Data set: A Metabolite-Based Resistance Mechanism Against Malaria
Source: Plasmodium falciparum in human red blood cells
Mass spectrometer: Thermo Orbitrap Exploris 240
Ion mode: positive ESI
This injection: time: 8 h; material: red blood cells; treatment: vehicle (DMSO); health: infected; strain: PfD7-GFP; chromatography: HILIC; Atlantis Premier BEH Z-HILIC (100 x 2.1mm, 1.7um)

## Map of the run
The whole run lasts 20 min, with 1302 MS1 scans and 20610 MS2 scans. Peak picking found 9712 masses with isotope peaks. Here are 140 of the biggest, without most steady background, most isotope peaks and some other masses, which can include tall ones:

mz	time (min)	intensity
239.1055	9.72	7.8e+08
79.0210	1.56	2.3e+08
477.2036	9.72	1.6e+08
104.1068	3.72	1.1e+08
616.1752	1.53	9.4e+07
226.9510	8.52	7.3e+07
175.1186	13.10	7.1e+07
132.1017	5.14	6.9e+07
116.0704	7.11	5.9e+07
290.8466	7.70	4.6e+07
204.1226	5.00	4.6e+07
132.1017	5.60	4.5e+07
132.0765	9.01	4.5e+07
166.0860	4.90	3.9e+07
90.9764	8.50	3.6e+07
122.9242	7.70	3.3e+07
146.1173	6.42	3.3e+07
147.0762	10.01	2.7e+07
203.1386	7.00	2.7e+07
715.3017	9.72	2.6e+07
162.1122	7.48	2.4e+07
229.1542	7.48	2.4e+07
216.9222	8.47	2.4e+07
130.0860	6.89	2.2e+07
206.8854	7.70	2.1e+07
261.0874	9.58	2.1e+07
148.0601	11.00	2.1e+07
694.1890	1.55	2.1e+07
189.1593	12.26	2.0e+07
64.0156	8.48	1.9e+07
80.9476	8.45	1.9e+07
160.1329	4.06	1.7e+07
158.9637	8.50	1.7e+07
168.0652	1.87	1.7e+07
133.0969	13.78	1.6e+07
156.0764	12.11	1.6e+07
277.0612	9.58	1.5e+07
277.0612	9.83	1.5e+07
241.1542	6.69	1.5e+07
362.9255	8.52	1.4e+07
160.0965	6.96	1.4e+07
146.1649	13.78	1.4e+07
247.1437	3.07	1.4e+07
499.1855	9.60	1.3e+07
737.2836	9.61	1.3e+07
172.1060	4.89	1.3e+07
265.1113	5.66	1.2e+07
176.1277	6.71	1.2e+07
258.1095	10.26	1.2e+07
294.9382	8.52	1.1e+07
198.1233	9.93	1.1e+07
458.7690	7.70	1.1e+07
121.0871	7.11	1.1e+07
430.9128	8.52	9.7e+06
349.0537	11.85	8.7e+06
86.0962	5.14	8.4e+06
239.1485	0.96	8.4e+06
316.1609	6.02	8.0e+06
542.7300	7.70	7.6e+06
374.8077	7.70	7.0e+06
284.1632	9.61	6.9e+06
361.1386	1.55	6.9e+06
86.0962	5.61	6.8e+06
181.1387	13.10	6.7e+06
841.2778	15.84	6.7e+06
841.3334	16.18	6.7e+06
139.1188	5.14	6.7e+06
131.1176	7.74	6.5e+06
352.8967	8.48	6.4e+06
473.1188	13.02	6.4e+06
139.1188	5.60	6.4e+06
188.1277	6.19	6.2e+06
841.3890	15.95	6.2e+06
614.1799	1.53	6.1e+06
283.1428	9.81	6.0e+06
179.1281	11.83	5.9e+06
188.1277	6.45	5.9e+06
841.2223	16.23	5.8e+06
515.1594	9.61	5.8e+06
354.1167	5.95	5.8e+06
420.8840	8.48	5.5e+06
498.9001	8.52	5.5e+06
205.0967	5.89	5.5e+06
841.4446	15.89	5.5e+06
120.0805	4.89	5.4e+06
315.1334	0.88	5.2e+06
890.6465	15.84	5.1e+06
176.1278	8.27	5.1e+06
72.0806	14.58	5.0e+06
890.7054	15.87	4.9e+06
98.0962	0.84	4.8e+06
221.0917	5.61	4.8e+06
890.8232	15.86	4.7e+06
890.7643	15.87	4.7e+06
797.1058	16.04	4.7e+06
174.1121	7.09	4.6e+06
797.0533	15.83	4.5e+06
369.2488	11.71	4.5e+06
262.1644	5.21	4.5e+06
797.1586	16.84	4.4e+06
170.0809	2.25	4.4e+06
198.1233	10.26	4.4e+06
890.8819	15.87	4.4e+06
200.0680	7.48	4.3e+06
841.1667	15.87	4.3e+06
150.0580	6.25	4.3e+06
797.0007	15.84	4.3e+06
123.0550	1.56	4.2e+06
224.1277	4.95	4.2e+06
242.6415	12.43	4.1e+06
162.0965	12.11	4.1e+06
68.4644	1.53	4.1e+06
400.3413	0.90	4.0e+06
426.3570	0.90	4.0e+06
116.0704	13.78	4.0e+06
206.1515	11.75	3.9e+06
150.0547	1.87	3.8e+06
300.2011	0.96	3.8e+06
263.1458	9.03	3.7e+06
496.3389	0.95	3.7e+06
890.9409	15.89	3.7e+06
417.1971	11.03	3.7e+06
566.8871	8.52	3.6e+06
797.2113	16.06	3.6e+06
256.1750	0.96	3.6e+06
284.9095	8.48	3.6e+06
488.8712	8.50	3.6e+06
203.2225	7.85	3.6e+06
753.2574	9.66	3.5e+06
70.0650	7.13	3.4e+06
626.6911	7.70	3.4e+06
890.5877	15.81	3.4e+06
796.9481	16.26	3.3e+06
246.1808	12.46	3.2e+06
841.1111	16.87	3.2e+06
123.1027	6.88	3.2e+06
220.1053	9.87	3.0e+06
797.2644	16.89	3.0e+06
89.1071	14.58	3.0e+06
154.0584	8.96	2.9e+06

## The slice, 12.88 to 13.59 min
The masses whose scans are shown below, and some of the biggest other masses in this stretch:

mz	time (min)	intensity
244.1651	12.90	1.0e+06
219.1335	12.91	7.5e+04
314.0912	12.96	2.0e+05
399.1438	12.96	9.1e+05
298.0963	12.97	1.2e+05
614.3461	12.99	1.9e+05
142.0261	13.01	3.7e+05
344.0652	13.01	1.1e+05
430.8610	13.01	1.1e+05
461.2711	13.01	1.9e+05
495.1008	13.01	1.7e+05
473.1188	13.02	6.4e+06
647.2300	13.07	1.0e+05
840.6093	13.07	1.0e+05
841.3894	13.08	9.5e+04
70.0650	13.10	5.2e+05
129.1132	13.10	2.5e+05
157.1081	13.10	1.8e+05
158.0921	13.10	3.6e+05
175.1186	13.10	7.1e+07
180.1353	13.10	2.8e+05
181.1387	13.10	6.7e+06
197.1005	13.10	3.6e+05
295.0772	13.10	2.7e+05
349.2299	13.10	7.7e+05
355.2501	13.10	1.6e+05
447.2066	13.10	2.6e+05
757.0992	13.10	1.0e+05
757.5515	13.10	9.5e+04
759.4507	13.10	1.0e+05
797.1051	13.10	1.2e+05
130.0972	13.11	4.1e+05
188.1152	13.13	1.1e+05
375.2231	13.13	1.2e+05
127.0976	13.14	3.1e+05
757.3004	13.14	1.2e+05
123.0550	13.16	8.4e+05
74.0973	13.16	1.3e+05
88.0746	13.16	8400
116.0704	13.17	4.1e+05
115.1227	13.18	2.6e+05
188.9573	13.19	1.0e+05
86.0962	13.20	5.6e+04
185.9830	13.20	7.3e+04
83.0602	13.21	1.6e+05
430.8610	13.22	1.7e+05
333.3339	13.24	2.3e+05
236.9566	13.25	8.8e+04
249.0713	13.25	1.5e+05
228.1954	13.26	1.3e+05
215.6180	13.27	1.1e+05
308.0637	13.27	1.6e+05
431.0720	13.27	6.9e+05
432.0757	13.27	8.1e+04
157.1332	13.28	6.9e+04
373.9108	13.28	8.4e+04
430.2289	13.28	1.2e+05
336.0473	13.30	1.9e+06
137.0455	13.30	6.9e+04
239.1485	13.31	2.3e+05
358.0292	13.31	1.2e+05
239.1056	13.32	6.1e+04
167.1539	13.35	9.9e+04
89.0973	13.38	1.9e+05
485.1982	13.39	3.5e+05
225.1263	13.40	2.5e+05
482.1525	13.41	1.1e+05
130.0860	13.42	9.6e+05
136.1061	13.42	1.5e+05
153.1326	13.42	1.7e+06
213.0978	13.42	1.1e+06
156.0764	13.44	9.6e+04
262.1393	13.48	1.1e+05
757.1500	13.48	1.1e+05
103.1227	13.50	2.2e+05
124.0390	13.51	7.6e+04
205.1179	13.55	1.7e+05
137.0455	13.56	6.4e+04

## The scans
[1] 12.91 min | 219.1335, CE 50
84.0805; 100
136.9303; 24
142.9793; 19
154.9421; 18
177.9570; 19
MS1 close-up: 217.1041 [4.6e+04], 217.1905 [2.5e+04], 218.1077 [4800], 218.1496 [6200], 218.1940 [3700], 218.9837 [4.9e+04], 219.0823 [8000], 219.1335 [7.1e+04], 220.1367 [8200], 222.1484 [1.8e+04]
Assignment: The ion is C9H19N2O4+. Likely class: Carboxylic acids and derivatives.

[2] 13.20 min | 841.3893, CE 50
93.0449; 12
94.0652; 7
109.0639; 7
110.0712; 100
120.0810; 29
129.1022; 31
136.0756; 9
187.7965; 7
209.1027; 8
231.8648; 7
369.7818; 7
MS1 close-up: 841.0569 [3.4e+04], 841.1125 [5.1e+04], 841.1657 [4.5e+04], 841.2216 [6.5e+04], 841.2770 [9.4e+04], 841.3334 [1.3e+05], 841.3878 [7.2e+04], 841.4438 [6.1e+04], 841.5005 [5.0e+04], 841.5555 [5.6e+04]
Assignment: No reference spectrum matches. No confident formula. Fragments with one fitting formula: 136.0756 C8H10NO+, 129.1022 C6H13N2O+, 120.0810 C8H10N+, 110.0712 C5H8N3+, 93.0449 C5H5N2+. Commonly read as 120.0810 (phenylalanine immonium), 110.0712 (histidine immonium), though other structures fit. The spectrum may be mixed.

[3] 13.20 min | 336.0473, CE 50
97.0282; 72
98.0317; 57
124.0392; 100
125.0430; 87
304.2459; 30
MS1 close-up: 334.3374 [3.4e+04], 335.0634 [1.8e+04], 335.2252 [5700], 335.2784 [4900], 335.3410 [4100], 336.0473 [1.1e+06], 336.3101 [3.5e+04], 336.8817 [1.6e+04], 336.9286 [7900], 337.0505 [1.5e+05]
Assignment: [M+H]+ of C11H14NO9P; best candidate, uncertain: nicotinate mononucleotide, O=C([O-])c1ccc[n+](C2OC(COP(=O)(O)O)C(O)C2O)c1.

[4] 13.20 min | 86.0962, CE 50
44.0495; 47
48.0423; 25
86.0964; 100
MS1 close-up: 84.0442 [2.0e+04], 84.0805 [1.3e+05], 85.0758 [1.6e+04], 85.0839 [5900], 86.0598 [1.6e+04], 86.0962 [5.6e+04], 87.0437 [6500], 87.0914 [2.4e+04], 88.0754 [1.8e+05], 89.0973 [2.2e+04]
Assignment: Likely formula C5H11N ([M+H]+, ion C5H12N+). This scan alone may not settle the call.
Ranked candidates for C5H11N [M+H]+: 1-propan-2-ylaziridine, CC(C)N1CC1: 0.07; 2-ethyl-3-methylaziridine, CCC1NC1C: 0.04; 2-ethyl-2-methylaziridine, CCC1(C)CN1: 0.03; 2-ethyl-1-methylaziridine, CCC1CN1C: 0.03; not listed: 0.83

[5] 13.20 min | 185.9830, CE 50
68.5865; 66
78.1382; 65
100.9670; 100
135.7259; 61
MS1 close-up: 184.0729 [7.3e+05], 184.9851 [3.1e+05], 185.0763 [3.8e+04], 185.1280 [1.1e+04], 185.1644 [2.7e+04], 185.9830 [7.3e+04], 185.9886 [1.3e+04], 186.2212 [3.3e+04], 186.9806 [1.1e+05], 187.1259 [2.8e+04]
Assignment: Likely inorganic or metal-containing ion. This scan alone may not settle the call.

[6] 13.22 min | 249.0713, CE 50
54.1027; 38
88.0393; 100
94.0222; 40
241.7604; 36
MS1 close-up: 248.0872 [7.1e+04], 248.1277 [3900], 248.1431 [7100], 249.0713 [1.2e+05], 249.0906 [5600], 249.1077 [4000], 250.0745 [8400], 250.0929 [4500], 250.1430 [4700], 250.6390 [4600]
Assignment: Tentative composition C8H13N2O7+. Some main peaks are unassigned, so the spectrum may be mixed.

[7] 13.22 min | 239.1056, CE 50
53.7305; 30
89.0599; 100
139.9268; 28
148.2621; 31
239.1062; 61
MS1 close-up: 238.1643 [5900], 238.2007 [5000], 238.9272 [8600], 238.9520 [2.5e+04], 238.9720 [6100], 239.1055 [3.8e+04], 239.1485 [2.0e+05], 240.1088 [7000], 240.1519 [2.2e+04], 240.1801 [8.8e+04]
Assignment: Likely formula C8H18N2O4S ([M+H]+, ion C8H19N2O4S+). This scan alone may not settle the call. The spectrum may be mixed.
Ranked candidates for C8H18N2O4S [M+H]+: 4-(2-Hydroxyethyl)-1-piperazineethanesulfonic acid, O=S(=O)(O)CCN1CCN(CCO)CC1: 0.28; not listed: 0.72

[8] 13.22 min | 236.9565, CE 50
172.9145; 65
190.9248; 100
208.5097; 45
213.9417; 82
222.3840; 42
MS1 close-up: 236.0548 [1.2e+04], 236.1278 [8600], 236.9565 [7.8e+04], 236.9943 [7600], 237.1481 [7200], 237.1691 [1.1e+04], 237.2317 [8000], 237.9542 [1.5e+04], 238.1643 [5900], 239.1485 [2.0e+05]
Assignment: Likely inorganic or metal-containing ion. This scan alone may not settle the call.

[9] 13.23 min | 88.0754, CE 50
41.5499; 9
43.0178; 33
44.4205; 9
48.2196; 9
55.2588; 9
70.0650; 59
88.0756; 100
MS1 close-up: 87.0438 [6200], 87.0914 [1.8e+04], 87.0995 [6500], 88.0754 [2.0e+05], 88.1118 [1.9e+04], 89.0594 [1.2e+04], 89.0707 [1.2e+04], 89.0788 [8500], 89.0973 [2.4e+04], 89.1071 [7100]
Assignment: Likely formula C4H9NO ([M+H]+, ion C4H10NO+).
Ranked candidates for C4H9NO [M+H]+: Dimethylacetamide, CC(=O)N(C)C: 0.12; 3-aminobutan-2-one, CC(=O)C(C)N: 0.07; pyrrolidin-3-ol, OC1CCNC1: 0.04; 2-(1-Aziridinyl)ethanol, OCCN1CC1: 0.03; not listed: 0.74

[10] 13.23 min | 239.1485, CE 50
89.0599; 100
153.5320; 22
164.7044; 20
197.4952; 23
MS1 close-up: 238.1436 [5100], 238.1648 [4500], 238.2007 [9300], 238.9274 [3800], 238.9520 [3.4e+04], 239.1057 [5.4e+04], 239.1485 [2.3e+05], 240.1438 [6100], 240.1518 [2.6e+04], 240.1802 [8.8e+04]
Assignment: The ion is C10H23O6+. This scan alone may not settle the call.
Ranked candidates for C10H22O6 [M+H]+: pentaethylene glycol, OCCOCCOCCOCCOCCO: 0.42; not listed: 0.58

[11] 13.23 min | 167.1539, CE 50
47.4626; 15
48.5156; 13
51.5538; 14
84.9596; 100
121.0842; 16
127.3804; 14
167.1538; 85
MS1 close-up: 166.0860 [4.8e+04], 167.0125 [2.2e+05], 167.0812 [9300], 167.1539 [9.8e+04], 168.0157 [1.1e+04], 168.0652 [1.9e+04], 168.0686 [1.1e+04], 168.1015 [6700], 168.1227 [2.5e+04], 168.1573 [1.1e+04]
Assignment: Likely inorganic or metal-containing ion. This scan alone may not settle the call. The spectrum may be mixed.

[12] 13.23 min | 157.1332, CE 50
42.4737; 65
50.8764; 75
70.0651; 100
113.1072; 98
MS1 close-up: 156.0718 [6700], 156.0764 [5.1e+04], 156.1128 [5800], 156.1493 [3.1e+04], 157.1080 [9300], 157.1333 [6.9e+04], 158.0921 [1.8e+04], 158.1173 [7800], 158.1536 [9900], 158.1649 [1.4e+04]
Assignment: Fragment formulas: 113.1072 C6H13N2+, 70.0651 C4H8N+. Likely formula C8H16N2O ([M+H]+, ion C8H17N2O+).

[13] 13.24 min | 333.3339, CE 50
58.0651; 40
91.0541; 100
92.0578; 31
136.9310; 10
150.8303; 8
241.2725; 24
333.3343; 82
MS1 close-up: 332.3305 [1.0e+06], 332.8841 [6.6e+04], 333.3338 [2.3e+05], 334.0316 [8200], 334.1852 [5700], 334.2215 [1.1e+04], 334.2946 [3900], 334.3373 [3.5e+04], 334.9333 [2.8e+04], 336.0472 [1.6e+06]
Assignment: Likely Benzyl-dimethyl-tetradecylammonium, CCCCCCCCCCCCCC[N+](C)(C)Cc1ccccc1 or a close isomer (C23H42N, [M]+). Likely class: Benzene and substituted derivatives. What was isolated is the M+1 isotope of that ion.

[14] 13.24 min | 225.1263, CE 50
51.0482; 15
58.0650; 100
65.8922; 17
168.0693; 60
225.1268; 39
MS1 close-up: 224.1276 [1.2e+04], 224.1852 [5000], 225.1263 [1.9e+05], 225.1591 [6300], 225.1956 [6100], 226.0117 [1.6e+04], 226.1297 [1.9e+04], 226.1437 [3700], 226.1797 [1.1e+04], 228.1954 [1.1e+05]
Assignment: The ion is C8H21N2O3S+.

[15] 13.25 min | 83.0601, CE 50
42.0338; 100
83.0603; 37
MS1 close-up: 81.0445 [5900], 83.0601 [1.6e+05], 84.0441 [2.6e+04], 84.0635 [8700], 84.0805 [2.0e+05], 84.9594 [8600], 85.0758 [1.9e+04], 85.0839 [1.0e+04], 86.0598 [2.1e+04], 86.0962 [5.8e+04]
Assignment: The ion is C4H7N2+. This scan alone may not settle the call.

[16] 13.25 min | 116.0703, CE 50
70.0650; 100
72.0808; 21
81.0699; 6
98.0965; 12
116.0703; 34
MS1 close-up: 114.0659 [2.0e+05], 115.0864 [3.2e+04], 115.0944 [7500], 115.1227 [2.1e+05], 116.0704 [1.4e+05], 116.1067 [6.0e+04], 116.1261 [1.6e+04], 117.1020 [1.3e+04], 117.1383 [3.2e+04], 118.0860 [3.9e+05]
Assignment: The ion is C5H10NO2+. Likely class: Carboxylic acids and derivatives. May be an in-source fragment.

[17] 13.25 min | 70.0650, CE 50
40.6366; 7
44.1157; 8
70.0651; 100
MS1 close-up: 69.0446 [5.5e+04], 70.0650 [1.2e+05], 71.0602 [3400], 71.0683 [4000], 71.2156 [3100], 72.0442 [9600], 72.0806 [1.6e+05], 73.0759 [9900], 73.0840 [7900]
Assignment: Tentative composition C4H8N+. This scan alone may not settle the call.

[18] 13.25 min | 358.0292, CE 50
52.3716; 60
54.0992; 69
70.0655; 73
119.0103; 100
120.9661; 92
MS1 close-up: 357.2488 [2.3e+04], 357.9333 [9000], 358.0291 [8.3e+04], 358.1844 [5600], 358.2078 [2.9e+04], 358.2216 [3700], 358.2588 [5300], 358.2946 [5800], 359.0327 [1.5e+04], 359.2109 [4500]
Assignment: Appears at about the same time as scan 3, and together they fit one molecule, C11H14NO9P, as [M+H]+ there and [M+Na]+ here. That would make the ion C11H14NNaO9P+.

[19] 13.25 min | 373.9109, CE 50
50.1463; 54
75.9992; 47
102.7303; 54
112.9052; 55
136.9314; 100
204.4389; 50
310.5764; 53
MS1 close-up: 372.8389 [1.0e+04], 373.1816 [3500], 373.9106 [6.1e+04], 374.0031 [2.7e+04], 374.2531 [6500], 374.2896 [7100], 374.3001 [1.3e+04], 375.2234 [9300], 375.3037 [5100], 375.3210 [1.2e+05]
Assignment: Likely inorganic or metal-containing ion. This scan alone may not settle the call.

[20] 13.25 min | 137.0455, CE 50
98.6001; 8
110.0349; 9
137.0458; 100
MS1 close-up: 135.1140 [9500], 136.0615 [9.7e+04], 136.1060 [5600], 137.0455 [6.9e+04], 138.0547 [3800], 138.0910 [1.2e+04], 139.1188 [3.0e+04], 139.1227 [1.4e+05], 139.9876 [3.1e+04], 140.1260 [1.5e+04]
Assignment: Likely formula C5H4N4O ([M+H]+, ion C5H5N4O+). This scan alone may not settle the call.
Ranked candidates for C5H4N4O [M+H]+: Allopurinol, Oc1ncnc2n[nH]cc12: 0.33; 3a,6-dihydropyrazolo[4,3-d]pyrimidin-7-one, O=C1NC=NC2C=NN=C12: 0.08; 1,7a-dihydroimidazo[4,5-b]pyrazin-2-one, O=C1N=C2N=CC=NC2N1: 0.07; not listed: 0.52

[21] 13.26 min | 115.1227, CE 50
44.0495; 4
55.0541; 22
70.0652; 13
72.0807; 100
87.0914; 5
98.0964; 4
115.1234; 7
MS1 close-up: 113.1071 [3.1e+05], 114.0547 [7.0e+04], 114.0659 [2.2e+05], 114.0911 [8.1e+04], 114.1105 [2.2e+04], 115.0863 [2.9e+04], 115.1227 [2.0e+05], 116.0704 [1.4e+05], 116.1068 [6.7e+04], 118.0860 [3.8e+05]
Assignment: Likely formula C6H14N2 ([M+H]+, ion C6H15N2+).
Ranked candidates for C6H14N2 [M+H]+: 2,4,5-trimethylimidazolidine, CC1NC(C)C(C)N1: 0.05; 2-methyl-1,3-diazepane, CC1NCCCCN1: 0.04; N'-ethenylbutane-1,4-diamine, C=CNCCCCN: 0.04; 2-(aziridin-1-yl)-2-methylpropan-1-amine, CC(C)(CN)N1CC1: 0.03; not listed: 0.84

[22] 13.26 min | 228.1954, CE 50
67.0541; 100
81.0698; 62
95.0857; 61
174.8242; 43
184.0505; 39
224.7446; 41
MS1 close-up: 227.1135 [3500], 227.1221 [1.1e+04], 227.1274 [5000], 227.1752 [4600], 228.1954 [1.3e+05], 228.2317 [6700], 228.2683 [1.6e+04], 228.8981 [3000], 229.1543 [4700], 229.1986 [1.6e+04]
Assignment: Assigned product ions: 81.0698 C6H9+, 67.0541 C5H7+. The ion is C13H26NO2+.

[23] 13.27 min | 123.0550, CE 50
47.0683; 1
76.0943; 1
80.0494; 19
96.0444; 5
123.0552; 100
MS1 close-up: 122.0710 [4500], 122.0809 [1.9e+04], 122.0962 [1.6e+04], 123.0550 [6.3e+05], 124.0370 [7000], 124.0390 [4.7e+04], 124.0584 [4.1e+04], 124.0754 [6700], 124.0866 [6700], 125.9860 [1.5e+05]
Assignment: Assigned ions: 96.0444 C5H6NO+, 80.0494 C5H6N+. Likely formula C6H6N2O ([M+H]+, ion C6H7N2O+).
Ranked candidates for C6H6N2O [M+H]+: Nicotinamide, NC(=O)c1cccnc1: 0.49; Isonicotinamide, NC(=O)c1ccncc1: 0.34; not listed: 0.17

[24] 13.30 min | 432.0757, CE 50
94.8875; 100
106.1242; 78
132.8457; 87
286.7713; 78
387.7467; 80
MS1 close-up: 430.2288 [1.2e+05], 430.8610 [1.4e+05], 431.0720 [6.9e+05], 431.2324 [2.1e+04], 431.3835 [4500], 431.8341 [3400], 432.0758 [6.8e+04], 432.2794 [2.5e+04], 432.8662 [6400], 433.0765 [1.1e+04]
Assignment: Likely inorganic or metal-containing ion.

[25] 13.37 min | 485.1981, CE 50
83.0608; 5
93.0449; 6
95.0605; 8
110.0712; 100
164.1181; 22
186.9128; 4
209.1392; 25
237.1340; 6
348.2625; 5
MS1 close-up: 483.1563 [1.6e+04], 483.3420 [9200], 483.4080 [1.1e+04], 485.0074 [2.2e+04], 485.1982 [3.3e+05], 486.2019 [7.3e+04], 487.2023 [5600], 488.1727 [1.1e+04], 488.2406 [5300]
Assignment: Likely formula C19H28N6O9 ([M+H]+, ion C19H29N6O9+). Likely class: Polypeptides.
Ranked candidates for C19H28N6O9 [M+H]+: CC(C)C(NC(=O)C(N)Cc1cnc[nH]1)C(=O)NC(CC(=O)O)C(=O)NC(CC(=O)O)C(=O)O (in silico): 0.14; not listed: 0.86

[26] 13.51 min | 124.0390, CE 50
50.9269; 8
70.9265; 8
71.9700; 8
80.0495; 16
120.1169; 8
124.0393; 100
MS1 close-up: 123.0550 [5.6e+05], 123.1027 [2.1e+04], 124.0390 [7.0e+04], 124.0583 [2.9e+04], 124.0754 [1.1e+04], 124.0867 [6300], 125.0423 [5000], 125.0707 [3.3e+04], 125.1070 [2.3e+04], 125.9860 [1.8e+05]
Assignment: Likely formula C6H5NO2 ([M+H]+, ion C6H6NO2+).

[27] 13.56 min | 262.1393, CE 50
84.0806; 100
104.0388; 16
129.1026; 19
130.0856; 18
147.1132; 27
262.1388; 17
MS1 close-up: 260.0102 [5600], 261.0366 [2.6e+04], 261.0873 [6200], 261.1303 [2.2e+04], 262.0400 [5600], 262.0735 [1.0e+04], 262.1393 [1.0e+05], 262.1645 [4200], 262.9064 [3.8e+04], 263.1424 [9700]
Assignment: Assigned product ions: 147.1132 C6H15N2O2+, 84.0806 C5H10N+. Likely formula C10H19N3O5 ([M+H]+, ion C10H20N3O5+). Likely class: Carboxylic acids and derivatives.
Ranked candidates for C10H19N3O5 [M+H]+: Aspartylysine, NCCCCC(NC(=O)CC(N)C(=O)O)C(=O)O: 0.48; Alpha-Aspartyl-lysine, NCCCCC(NC(=O)C(N)CC(=O)O)C(=O)O: 0.03; not listed: 0.49

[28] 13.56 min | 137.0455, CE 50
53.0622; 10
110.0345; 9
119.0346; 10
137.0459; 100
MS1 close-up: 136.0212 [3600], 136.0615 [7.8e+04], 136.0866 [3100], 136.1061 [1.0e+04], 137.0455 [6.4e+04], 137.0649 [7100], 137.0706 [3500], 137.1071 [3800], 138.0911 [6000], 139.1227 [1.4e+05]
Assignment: The ion is C5H5N4O+. May be an in-source fragment.

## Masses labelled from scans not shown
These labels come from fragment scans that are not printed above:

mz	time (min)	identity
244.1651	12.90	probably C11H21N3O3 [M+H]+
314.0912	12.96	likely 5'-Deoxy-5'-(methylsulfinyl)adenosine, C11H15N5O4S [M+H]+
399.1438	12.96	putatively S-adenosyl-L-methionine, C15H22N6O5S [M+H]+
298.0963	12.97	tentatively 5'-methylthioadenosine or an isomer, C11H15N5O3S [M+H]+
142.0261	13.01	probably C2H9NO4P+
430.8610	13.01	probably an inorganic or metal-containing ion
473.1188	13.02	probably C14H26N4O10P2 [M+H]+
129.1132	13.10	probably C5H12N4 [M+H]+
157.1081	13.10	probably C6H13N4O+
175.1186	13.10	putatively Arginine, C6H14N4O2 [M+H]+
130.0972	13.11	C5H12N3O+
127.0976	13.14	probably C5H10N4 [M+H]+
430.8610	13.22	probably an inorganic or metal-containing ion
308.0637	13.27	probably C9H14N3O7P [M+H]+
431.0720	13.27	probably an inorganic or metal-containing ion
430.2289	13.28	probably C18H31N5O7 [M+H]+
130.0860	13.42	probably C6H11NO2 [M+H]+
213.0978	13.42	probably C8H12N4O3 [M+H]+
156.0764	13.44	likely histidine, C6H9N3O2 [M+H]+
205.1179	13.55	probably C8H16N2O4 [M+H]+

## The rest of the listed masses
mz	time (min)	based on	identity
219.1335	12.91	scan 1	C9H19N2O4+
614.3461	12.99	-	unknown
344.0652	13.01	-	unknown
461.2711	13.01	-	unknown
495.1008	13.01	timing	probably [M+Na]+ of the molecule that gives 473.1188 (C14H26N4O10P2)
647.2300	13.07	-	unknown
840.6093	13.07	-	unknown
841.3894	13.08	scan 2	unknown
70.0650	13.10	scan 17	tentatively C4H8N+
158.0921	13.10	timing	probably [M+H-NH3]+ of the molecule that gives 175.1186 (putatively Arginine)
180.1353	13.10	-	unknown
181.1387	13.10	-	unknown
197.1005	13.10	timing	probably [M+Na]+ of the molecule that gives 175.1186 (putatively Arginine)
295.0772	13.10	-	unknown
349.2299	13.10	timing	probably [2M+H]+ of the molecule that gives 175.1186 (putatively Arginine)
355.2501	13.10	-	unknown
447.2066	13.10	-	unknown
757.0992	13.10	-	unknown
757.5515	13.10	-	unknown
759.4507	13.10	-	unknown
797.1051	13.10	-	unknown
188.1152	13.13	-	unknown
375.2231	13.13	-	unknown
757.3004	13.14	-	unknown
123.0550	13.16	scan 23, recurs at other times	probably C6H6N2O [M+H]+ (perhaps background, or a peak's tail)
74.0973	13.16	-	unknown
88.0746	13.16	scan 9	probably C4H9NO [M+H]+
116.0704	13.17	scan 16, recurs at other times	C5H10NO2+ (perhaps background, or a peak's tail)
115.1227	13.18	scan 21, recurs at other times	probably C6H14N2 [M+H]+ (perhaps background, or a peak's tail)
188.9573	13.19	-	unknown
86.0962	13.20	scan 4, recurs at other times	probably C5H11N [M+H]+ (perhaps background, or a peak's tail)
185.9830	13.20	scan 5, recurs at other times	probably an inorganic or metal-containing ion (perhaps background, or a peak's tail)
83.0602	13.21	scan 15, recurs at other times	probably C4H7N2+ (perhaps background, or a peak's tail)
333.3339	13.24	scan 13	perhaps an isotope peak of C23H42N+
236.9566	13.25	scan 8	probably an inorganic or metal-containing ion
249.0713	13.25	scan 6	tentatively C8H13N2O7+ (the spectrum may be mixed)
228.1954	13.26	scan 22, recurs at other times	C13H26NO2+ (perhaps background, or a peak's tail)
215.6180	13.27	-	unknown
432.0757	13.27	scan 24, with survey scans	probably an isotope peak of 431.0720
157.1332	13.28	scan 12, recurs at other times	probably C8H16N2O [M+H]+ (perhaps background, or a peak's tail)
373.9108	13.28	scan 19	probably an inorganic or metal-containing ion
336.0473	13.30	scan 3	tentatively nicotinate mononucleotide, C11H14NO9P [M+H]+
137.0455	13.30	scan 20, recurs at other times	probably C5H4N4O [M+H]+ (perhaps background, or a peak's tail)
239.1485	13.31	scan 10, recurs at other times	probably C10H23O6+ (perhaps background, or a peak's tail)
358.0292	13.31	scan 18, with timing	probably [M+Na]+ of the molecule that gives 336.0473 (tentatively nicotinate mononucleotide)
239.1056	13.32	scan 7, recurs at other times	probably C8H18N2O4S [M+H]+ (the spectrum may be mixed) (perhaps background, or a peak's tail)
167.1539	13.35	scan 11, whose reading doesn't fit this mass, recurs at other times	unknown (perhaps background, or a peak's tail)
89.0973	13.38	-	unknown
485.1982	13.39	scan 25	probably C19H28N6O9 [M+H]+
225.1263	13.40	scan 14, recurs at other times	C8H21N2O3S+ (perhaps background, or a peak's tail)
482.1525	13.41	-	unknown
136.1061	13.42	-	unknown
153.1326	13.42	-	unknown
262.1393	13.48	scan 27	probably C10H19N3O5 [M+H]+
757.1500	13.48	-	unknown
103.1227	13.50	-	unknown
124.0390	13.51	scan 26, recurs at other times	probably C6H5NO2 [M+H]+ (perhaps background, or a peak's tail)
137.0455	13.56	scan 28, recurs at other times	C5H5N4O+ (perhaps background, or a peak's tail)

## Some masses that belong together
- At 13.02 min, 2 masses probably come from one molecule, C14H26N4O10P2: 473.1188 [M+H]+ and 495.1008 [M+Na]+.
- At 13.10 min, 4 masses probably come from one molecule, putatively Arginine (C6H14N4O2): 175.1186 [M+H]+, 197.1005 [M+Na]+, 349.2299 [2M+H]+ and 158.0921 [M+H-NH3]+.
- At 13.30 min, 2 masses probably come from one molecule, tentatively nicotinate mononucleotide (C11H14NO9P): 336.0473 [M+H]+ and 358.0292 [M+Na]+.